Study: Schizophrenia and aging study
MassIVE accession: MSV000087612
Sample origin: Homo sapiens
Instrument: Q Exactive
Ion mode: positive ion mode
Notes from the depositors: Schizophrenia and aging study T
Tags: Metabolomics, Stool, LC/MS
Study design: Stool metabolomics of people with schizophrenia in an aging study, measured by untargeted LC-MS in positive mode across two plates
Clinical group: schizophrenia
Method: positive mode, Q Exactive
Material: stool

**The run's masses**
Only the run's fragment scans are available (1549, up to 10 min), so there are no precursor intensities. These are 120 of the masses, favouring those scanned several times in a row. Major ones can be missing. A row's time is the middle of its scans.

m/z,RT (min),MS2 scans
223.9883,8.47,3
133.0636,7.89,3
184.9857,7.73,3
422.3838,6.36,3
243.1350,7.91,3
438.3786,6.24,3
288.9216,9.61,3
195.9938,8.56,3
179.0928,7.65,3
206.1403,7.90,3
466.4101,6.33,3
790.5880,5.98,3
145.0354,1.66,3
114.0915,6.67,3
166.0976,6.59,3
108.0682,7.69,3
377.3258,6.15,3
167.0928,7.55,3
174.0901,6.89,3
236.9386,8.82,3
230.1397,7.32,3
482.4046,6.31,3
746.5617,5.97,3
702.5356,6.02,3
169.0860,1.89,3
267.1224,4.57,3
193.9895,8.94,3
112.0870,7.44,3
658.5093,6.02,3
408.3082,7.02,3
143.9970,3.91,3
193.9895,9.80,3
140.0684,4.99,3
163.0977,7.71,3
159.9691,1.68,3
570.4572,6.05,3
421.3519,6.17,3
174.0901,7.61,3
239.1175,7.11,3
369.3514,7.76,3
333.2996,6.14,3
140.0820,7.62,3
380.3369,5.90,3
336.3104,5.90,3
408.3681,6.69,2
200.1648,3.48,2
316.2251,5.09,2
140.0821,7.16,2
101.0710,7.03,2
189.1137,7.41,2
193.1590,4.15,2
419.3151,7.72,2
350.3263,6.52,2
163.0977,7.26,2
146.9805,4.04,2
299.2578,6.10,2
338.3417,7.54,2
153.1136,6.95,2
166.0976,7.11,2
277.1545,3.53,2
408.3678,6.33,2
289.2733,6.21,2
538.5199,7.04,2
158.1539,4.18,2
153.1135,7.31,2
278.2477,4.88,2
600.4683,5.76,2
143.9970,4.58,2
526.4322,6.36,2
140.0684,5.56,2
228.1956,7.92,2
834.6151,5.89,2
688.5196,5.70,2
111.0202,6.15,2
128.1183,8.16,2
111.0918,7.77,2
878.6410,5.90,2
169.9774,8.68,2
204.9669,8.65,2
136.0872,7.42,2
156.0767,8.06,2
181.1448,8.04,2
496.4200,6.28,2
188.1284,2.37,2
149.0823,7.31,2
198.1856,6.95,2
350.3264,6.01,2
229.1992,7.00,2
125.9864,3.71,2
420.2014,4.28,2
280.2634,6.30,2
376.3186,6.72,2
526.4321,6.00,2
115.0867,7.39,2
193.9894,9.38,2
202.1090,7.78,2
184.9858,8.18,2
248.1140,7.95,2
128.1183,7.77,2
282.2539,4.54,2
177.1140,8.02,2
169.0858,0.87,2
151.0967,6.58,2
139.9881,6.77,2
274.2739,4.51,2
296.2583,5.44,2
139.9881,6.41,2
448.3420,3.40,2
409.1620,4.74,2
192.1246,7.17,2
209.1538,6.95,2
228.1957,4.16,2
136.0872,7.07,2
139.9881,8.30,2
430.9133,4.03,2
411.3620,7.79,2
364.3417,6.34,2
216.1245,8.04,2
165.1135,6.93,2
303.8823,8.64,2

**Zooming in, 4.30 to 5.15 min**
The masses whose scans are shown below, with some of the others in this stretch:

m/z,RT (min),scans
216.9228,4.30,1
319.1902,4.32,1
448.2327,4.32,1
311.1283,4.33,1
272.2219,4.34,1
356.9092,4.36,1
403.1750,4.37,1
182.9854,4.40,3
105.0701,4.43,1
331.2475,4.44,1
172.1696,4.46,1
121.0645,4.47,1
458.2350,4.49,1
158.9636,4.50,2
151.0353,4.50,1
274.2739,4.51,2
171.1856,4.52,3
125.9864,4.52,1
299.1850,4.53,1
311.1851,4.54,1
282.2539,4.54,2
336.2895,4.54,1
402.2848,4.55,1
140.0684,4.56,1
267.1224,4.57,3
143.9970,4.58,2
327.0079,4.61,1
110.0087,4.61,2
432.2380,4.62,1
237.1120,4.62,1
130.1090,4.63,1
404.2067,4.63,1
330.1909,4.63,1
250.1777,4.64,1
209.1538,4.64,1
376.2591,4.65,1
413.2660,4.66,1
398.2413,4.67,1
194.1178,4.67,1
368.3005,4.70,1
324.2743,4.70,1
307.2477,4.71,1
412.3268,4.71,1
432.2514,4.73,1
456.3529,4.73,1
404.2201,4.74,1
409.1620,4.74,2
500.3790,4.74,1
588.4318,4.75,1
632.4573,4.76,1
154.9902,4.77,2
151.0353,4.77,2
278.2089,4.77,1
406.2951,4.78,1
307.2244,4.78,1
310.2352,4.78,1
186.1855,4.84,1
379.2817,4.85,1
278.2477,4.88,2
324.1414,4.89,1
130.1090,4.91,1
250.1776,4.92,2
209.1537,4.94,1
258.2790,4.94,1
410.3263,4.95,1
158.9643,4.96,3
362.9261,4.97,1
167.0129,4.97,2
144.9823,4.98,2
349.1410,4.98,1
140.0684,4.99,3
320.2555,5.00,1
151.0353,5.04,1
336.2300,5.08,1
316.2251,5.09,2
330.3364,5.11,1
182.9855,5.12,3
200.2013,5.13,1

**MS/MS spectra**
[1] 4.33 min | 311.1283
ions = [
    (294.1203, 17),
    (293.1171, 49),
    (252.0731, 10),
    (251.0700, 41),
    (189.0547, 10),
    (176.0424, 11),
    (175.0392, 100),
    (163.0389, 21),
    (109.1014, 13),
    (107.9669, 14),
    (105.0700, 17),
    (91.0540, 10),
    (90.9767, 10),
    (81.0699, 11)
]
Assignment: Tentatively S,R-Warfarin alcohol, CC(O)CC(c1ccccc1)c1c(O)c2ccccc2oc1=O (C19H18O4, [M+H]+). Class: Coumarins and derivatives.
Peak assignments: 293.1171: C19H17O3+ (H2O lost) | 251.0700: C16H11O3+ (C3H8O lost) | 189.0547: C11H9O3+ | 175.0392: C10H7O3+ | 163.0389: C9H7O3+ | 109.1014: C8H13+ | 105.0700: C8H9+ | 91.0540: C7H7+ | 81.0699: C6H9+
Structure candidates for C19H18O4 [M+H]+, most likely first: 68% S,R-Warfarin alcohol, CC(O)CC(c1ccccc1)c1c(O)c2ccccc2oc1=O | 32% not listed

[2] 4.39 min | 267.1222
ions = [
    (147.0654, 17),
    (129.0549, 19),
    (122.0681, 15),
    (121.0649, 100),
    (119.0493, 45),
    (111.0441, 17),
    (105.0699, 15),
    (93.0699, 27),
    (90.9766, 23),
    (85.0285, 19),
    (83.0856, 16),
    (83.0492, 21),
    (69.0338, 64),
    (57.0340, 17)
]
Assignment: C14H19O5+; most likely C14H18O5 as [M+H]+. No structure assigned.
Peak assignments: 147.0654: C6H11O4+ | 129.0549: C6H9O3+ | 121.0649: C8H9O+ | 119.0493: C8H7O+ | 111.0441: C6H7O2+ | 105.0699: C8H9+ | 93.0699: C7H9+ | 85.0285: C4H5O2+ | 83.0856: C6H11+ | 83.0492: C5H7O+ | 69.0338: C4H5O+ | 57.0340: C3H5O+

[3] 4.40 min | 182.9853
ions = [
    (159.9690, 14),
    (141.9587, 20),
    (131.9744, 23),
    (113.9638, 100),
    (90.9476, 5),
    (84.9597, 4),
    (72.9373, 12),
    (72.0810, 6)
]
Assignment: Likely inorganic or metal-containing ion.

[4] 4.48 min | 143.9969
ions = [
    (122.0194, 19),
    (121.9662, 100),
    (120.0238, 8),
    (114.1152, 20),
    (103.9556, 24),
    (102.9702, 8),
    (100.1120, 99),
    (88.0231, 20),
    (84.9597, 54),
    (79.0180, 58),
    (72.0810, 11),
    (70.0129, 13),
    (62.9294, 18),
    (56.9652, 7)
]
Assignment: Low-mass fragments fit 79.0180 C5H3O+.

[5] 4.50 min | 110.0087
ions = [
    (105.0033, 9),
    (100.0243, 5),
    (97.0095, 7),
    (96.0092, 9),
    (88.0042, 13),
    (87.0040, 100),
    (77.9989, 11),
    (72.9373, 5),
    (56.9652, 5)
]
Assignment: Likely magnesium adduct ion: MgC3H4NO2+.

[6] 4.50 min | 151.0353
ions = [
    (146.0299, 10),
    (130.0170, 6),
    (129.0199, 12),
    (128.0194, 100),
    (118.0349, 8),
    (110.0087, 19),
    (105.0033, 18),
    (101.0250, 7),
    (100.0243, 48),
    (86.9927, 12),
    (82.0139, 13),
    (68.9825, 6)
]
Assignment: Likely magnesium adduct ion: MgC5H7N2O2+.

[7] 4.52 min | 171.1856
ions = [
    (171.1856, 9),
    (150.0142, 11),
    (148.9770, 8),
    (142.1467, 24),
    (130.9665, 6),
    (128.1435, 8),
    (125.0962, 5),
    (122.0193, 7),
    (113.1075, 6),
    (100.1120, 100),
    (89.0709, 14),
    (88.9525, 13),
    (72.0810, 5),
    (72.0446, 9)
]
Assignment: C10H23N2+; most likely C10H22N2 as [M+H]+. No structure assigned.
Peak assignments: 171.1856: C10H23N2+ (precursor) | 128.1435: C8H18N+ (C2H5N lost) | 113.1075: C6H13N2+ (C4H10 lost) | 100.1120: C6H14N+ (C4H9N lost) | 72.0810: C4H10N+ (C6H13N lost)
Structure candidates for C10H22N2 [M+H]+, most likely first: 17% N,N,N',N'-tetraethylethene-1,2-diamine, CCN(C=CN(CC)CC)CC | 83% not listed

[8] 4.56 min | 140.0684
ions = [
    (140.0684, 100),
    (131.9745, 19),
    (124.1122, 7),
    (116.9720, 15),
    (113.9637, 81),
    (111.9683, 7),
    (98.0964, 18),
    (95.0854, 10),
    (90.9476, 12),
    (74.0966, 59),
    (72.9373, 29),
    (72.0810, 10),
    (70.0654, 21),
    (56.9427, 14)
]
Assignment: Low-mass fragments fit 72.0810 C4H10N+, 70.0654 C4H8N+. Commonly read as 70.0654 (proline immonium), though other structures fit.

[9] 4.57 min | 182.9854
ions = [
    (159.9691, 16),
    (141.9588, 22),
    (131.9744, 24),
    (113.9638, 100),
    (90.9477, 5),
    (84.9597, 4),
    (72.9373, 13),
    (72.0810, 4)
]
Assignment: Likely inorganic or metal-containing ion.

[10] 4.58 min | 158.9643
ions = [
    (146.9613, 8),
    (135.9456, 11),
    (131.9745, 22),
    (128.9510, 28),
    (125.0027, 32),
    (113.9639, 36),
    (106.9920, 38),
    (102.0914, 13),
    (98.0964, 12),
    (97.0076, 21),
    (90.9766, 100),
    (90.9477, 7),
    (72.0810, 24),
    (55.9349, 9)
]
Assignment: Likely salt cluster ion. This scan alone may not settle the call.

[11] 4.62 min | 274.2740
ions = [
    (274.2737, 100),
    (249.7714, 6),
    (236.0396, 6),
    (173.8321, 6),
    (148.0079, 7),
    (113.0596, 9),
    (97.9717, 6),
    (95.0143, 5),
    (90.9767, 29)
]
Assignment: Ion formula probably C16H36NO2+.

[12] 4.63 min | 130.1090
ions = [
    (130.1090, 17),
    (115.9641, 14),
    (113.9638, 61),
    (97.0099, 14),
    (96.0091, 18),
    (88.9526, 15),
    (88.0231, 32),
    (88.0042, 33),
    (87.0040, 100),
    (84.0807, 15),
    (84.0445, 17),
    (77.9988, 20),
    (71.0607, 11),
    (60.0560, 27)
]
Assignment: C4H12N5+; most likely C4H11N5 as [M+H]+. No structure assigned. Much of the strong signal is not assigned to this ion.

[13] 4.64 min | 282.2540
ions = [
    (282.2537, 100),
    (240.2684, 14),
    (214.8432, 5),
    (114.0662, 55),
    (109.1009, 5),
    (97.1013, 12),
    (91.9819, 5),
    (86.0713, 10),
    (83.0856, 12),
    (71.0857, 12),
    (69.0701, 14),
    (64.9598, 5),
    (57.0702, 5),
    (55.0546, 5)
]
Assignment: Candidate ion formulas, none certain: C16H32N3O+ 0.67. Under C16H32N3O+: assigned product ions: 114.0662 C4H8N3O+, 109.1009 C8H13+, 97.1013 C7H13+, 86.0713 C3H8N3+, 83.0856 C6H11+, 71.0857 C5H11+, 69.0701 C5H9+, 57.0702 C4H9+, 55.0546 C4H7+.

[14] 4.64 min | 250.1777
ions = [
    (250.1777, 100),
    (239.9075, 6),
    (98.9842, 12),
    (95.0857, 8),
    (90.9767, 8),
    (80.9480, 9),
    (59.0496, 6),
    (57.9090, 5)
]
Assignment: Ion formula C13H25NNaO2+; adduct and structure open. This ion alone may not settle the call.

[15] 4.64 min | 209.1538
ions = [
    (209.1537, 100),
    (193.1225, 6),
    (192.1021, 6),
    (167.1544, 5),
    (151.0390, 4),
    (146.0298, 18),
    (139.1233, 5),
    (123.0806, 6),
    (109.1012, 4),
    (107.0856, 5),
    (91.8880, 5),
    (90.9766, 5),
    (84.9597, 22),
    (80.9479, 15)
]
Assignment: Ion formula probably C13H21O2+. This scan alone may not settle the call.

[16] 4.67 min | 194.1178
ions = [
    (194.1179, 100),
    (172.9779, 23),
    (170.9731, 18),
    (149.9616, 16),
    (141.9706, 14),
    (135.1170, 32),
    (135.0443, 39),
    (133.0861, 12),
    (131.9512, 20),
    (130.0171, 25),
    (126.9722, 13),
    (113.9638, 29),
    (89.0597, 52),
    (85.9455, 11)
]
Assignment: Ion formula probably C11H16NO2+.

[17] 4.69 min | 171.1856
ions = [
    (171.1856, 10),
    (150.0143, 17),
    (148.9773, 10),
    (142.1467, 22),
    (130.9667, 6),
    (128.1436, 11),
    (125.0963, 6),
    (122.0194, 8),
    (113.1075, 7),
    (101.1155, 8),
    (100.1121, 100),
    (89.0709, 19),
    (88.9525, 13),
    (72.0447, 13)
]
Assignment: C10H23N2+; most likely C10H22N2 as [M+H]+. No structure assigned.
Peak assignments: 171.1856: C10H23N2+ (precursor) | 128.1436: C8H18N+ (C2H5N lost) | 113.1075: C6H13N2+ (C4H10 lost) | 100.1121: C6H14N+ (C4H9N lost)
Structure candidates for C10H22N2 [M+H]+, most likely first: 17% N,N,N',N'-tetraethylethene-1,2-diamine, CCN(C=CN(CC)CC)CC | 83% not listed

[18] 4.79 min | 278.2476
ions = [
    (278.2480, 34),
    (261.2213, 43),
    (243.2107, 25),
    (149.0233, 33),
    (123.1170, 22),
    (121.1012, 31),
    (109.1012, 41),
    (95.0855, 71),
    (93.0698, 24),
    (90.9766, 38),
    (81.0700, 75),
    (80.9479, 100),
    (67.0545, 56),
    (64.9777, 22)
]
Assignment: Ion formula C18H32NO+; adduct and structure open.
Peak assignments: 278.2480: C18H32NO+ (precursor) | 261.2213: C18H29O+ (NH3 lost) | 243.2107: C18H27+ (H2O + NH3 lost) | 123.1170: C9H15+ | 121.1012: C9H13+ | 109.1012: C8H13+ | 95.0855: C7H11+ | 93.0698: C7H9+ | 81.0700: C6H9+ | 67.0545: C5H7+

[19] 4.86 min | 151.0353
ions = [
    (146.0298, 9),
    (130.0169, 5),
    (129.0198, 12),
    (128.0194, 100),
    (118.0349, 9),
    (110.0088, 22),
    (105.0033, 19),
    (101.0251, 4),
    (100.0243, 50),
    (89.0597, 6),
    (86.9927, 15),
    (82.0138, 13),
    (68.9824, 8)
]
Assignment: Likely magnesium adduct ion: MgC5H7N2O2+.

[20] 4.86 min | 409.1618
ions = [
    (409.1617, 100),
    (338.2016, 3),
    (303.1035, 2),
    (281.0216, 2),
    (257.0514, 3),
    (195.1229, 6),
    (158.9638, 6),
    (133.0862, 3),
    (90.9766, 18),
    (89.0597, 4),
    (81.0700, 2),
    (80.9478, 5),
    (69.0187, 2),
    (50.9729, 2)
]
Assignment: Ion formula probably C22H26NaO6+. This scan alone may not settle the call.

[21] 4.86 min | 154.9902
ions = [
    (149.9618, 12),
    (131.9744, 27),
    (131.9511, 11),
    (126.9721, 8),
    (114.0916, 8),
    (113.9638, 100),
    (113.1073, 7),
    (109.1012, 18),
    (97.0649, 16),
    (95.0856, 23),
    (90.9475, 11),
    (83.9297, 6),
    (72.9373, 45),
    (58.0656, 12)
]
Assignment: Likely inorganic or metal-containing ion.

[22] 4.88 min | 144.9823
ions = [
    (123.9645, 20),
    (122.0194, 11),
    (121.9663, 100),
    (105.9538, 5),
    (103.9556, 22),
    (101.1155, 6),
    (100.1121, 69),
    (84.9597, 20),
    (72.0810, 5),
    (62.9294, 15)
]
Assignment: Likely inorganic or metal-containing ion.

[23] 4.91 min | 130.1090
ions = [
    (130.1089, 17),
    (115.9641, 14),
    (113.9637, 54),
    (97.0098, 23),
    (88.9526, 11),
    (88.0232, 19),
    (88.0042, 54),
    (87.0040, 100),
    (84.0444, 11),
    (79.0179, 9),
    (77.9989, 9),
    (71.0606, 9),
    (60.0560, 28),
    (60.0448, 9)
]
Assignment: C4H12N5+; most likely C4H11N5 as [M+H]+. No structure assigned. Much of the strong signal is not assigned to this ion.

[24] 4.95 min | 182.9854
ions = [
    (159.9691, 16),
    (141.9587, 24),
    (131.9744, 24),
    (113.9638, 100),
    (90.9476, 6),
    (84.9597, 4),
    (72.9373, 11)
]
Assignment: Likely inorganic or metal-containing ion.

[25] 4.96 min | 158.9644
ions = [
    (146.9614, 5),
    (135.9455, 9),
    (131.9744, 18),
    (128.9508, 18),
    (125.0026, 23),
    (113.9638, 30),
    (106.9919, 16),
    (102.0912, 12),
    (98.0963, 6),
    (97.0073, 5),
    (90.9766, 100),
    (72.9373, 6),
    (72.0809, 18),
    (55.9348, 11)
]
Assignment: Likely salt cluster ion. This scan alone may not settle the call.

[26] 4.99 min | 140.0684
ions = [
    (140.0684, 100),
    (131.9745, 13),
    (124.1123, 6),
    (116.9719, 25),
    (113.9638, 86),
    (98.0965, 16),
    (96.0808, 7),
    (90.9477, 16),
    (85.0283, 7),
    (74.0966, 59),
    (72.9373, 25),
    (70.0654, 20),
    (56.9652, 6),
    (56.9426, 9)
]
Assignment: Low-mass fragments fit 70.0654 C4H8N+. Commonly read as 70.0654 (proline immonium), though other structures fit.

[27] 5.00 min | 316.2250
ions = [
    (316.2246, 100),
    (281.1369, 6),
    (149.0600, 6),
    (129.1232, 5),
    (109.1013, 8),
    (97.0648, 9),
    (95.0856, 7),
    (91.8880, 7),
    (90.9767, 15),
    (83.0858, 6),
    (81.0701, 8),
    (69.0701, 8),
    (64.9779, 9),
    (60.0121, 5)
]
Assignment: Ion formula C18H31NNaO2+; adduct and structure open. This ion alone may not settle the call.

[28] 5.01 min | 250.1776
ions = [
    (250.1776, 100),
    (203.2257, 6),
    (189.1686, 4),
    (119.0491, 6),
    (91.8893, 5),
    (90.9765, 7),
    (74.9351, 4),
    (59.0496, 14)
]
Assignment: Ion formula C13H25NNaO2+; adduct and structure open. This ion alone may not settle the call.

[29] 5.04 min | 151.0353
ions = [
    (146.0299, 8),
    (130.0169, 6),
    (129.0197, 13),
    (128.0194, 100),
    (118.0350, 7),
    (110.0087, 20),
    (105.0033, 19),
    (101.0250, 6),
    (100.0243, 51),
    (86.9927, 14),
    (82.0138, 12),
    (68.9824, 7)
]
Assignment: Likely magnesium adduct ion: MgC5H7N2O2+.

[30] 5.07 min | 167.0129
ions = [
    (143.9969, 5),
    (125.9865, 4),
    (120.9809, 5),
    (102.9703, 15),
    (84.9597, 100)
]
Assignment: Likely inorganic or metal-containing ion.

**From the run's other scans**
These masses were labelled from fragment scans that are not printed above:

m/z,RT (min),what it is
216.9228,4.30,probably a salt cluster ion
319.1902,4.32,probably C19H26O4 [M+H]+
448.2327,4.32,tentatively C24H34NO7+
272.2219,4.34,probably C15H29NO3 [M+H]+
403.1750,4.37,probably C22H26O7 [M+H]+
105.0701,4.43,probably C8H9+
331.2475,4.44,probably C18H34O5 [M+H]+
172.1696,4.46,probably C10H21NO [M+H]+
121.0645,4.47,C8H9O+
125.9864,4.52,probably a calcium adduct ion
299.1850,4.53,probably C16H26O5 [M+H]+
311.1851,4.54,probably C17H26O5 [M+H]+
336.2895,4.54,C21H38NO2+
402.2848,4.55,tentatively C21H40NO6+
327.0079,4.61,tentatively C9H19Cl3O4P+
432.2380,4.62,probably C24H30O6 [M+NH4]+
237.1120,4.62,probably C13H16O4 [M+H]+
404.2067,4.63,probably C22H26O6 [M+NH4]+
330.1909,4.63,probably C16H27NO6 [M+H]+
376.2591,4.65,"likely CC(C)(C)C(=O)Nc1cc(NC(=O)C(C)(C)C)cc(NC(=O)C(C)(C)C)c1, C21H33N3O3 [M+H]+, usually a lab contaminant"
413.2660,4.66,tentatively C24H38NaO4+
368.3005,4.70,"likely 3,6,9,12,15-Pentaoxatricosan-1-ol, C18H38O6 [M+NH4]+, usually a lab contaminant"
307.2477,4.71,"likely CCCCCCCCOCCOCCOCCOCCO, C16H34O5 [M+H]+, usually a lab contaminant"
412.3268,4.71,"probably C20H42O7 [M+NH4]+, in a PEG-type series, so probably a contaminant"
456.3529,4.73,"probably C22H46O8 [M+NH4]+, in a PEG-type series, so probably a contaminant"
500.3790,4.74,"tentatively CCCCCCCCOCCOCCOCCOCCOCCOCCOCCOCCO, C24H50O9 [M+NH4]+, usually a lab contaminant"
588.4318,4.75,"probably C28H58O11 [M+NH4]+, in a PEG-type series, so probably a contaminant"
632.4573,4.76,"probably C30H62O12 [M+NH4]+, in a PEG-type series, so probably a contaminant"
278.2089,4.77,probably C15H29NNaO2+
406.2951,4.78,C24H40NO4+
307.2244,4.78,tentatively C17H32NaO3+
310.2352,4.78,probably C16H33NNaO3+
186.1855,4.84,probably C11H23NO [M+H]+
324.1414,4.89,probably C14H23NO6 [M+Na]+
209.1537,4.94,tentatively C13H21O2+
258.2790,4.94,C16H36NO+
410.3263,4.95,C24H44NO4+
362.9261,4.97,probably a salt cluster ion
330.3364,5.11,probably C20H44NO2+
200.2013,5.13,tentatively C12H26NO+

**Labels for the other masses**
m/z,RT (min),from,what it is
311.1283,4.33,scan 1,"tentatively S,R-Warfarin alcohol, C19H18O4 [M+H]+"
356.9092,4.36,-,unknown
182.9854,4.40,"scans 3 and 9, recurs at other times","probably an inorganic or metal-containing ion (perhaps background, or a peak's tail)"
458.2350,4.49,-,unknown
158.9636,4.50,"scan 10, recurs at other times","probably a salt cluster ion (perhaps background, or a peak's tail)"
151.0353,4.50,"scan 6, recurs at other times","probably a magnesium adduct ion (perhaps background, or a peak's tail)"
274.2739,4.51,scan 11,tentatively C16H36NO2+
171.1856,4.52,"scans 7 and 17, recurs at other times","probably C10H22N2 [M+H]+ (perhaps background, or a peak's tail)"
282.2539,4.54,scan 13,unknown
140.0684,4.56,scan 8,unknown
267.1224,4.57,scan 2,probably C14H18O5 [M+H]+
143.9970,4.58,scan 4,unknown
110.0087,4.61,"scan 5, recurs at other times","probably a magnesium adduct ion (perhaps background, or a peak's tail)"
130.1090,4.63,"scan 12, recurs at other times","probably C4H11N5 [M+H]+ (the spectrum may be mixed) (perhaps background, or a peak's tail)"
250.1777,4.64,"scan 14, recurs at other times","probably C13H25NNaO2+ (perhaps background, or a peak's tail)"
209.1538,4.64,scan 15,tentatively C13H21O2+
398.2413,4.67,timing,"probably [M+Na]+ of the molecule that gives 376.2591 (C21H33N3O3), usually a lab contaminant"
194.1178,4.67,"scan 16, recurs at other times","tentatively C11H16NO2+ (perhaps background, or a peak's tail)"
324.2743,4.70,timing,"probably [M+NH4]+ of the molecule that gives 307.2477 (likely CCCCCCCCOCCOCCOCCOCCO), usually a lab contaminant"
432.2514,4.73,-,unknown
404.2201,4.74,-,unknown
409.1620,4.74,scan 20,tentatively C22H26NaO6+
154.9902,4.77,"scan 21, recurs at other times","probably an inorganic or metal-containing ion (perhaps background, or a peak's tail)"
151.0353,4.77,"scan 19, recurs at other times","probably a magnesium adduct ion (perhaps background, or a peak's tail)"
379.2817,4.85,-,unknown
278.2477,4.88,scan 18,C18H32NO+
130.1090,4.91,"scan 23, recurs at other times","probably C4H11N5 [M+H]+ (the spectrum may be mixed) (perhaps background, or a peak's tail)"
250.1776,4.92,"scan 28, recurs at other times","probably C13H25NNaO2+ (perhaps background, or a peak's tail)"
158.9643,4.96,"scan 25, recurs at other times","probably a salt cluster ion (perhaps background, or a peak's tail)"
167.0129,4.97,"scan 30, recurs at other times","probably an inorganic or metal-containing ion (perhaps background, or a peak's tail)"
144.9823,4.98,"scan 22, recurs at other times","probably an inorganic or metal-containing ion (perhaps background, or a peak's tail)"
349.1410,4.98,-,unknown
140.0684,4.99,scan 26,unknown
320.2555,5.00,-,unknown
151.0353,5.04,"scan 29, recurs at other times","probably a magnesium adduct ion (perhaps background, or a peak's tail)"
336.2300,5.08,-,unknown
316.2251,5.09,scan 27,probably C18H31NNaO2+
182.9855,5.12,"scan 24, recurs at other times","probably an inorganic or metal-containing ion (perhaps background, or a peak's tail)"

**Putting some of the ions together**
- At 4.65 min, 2 masses probably come from one molecule, likely CC(C)(C)C(=O)Nc1cc(NC(=O)C(C)(C)C)cc(NC(=O)C(C)(C)C)c1 (C21H33N3O3), usually a lab contaminant: 376.2591 [M+H]+ and 398.2413 [M+Na]+.
- At 4.71 min, 2 masses probably come from one molecule, likely CCCCCCCCOCCOCCOCCOCCO (C16H34O5), usually a lab contaminant: 307.2477 [M+H]+ and 324.2743 [M+NH4]+.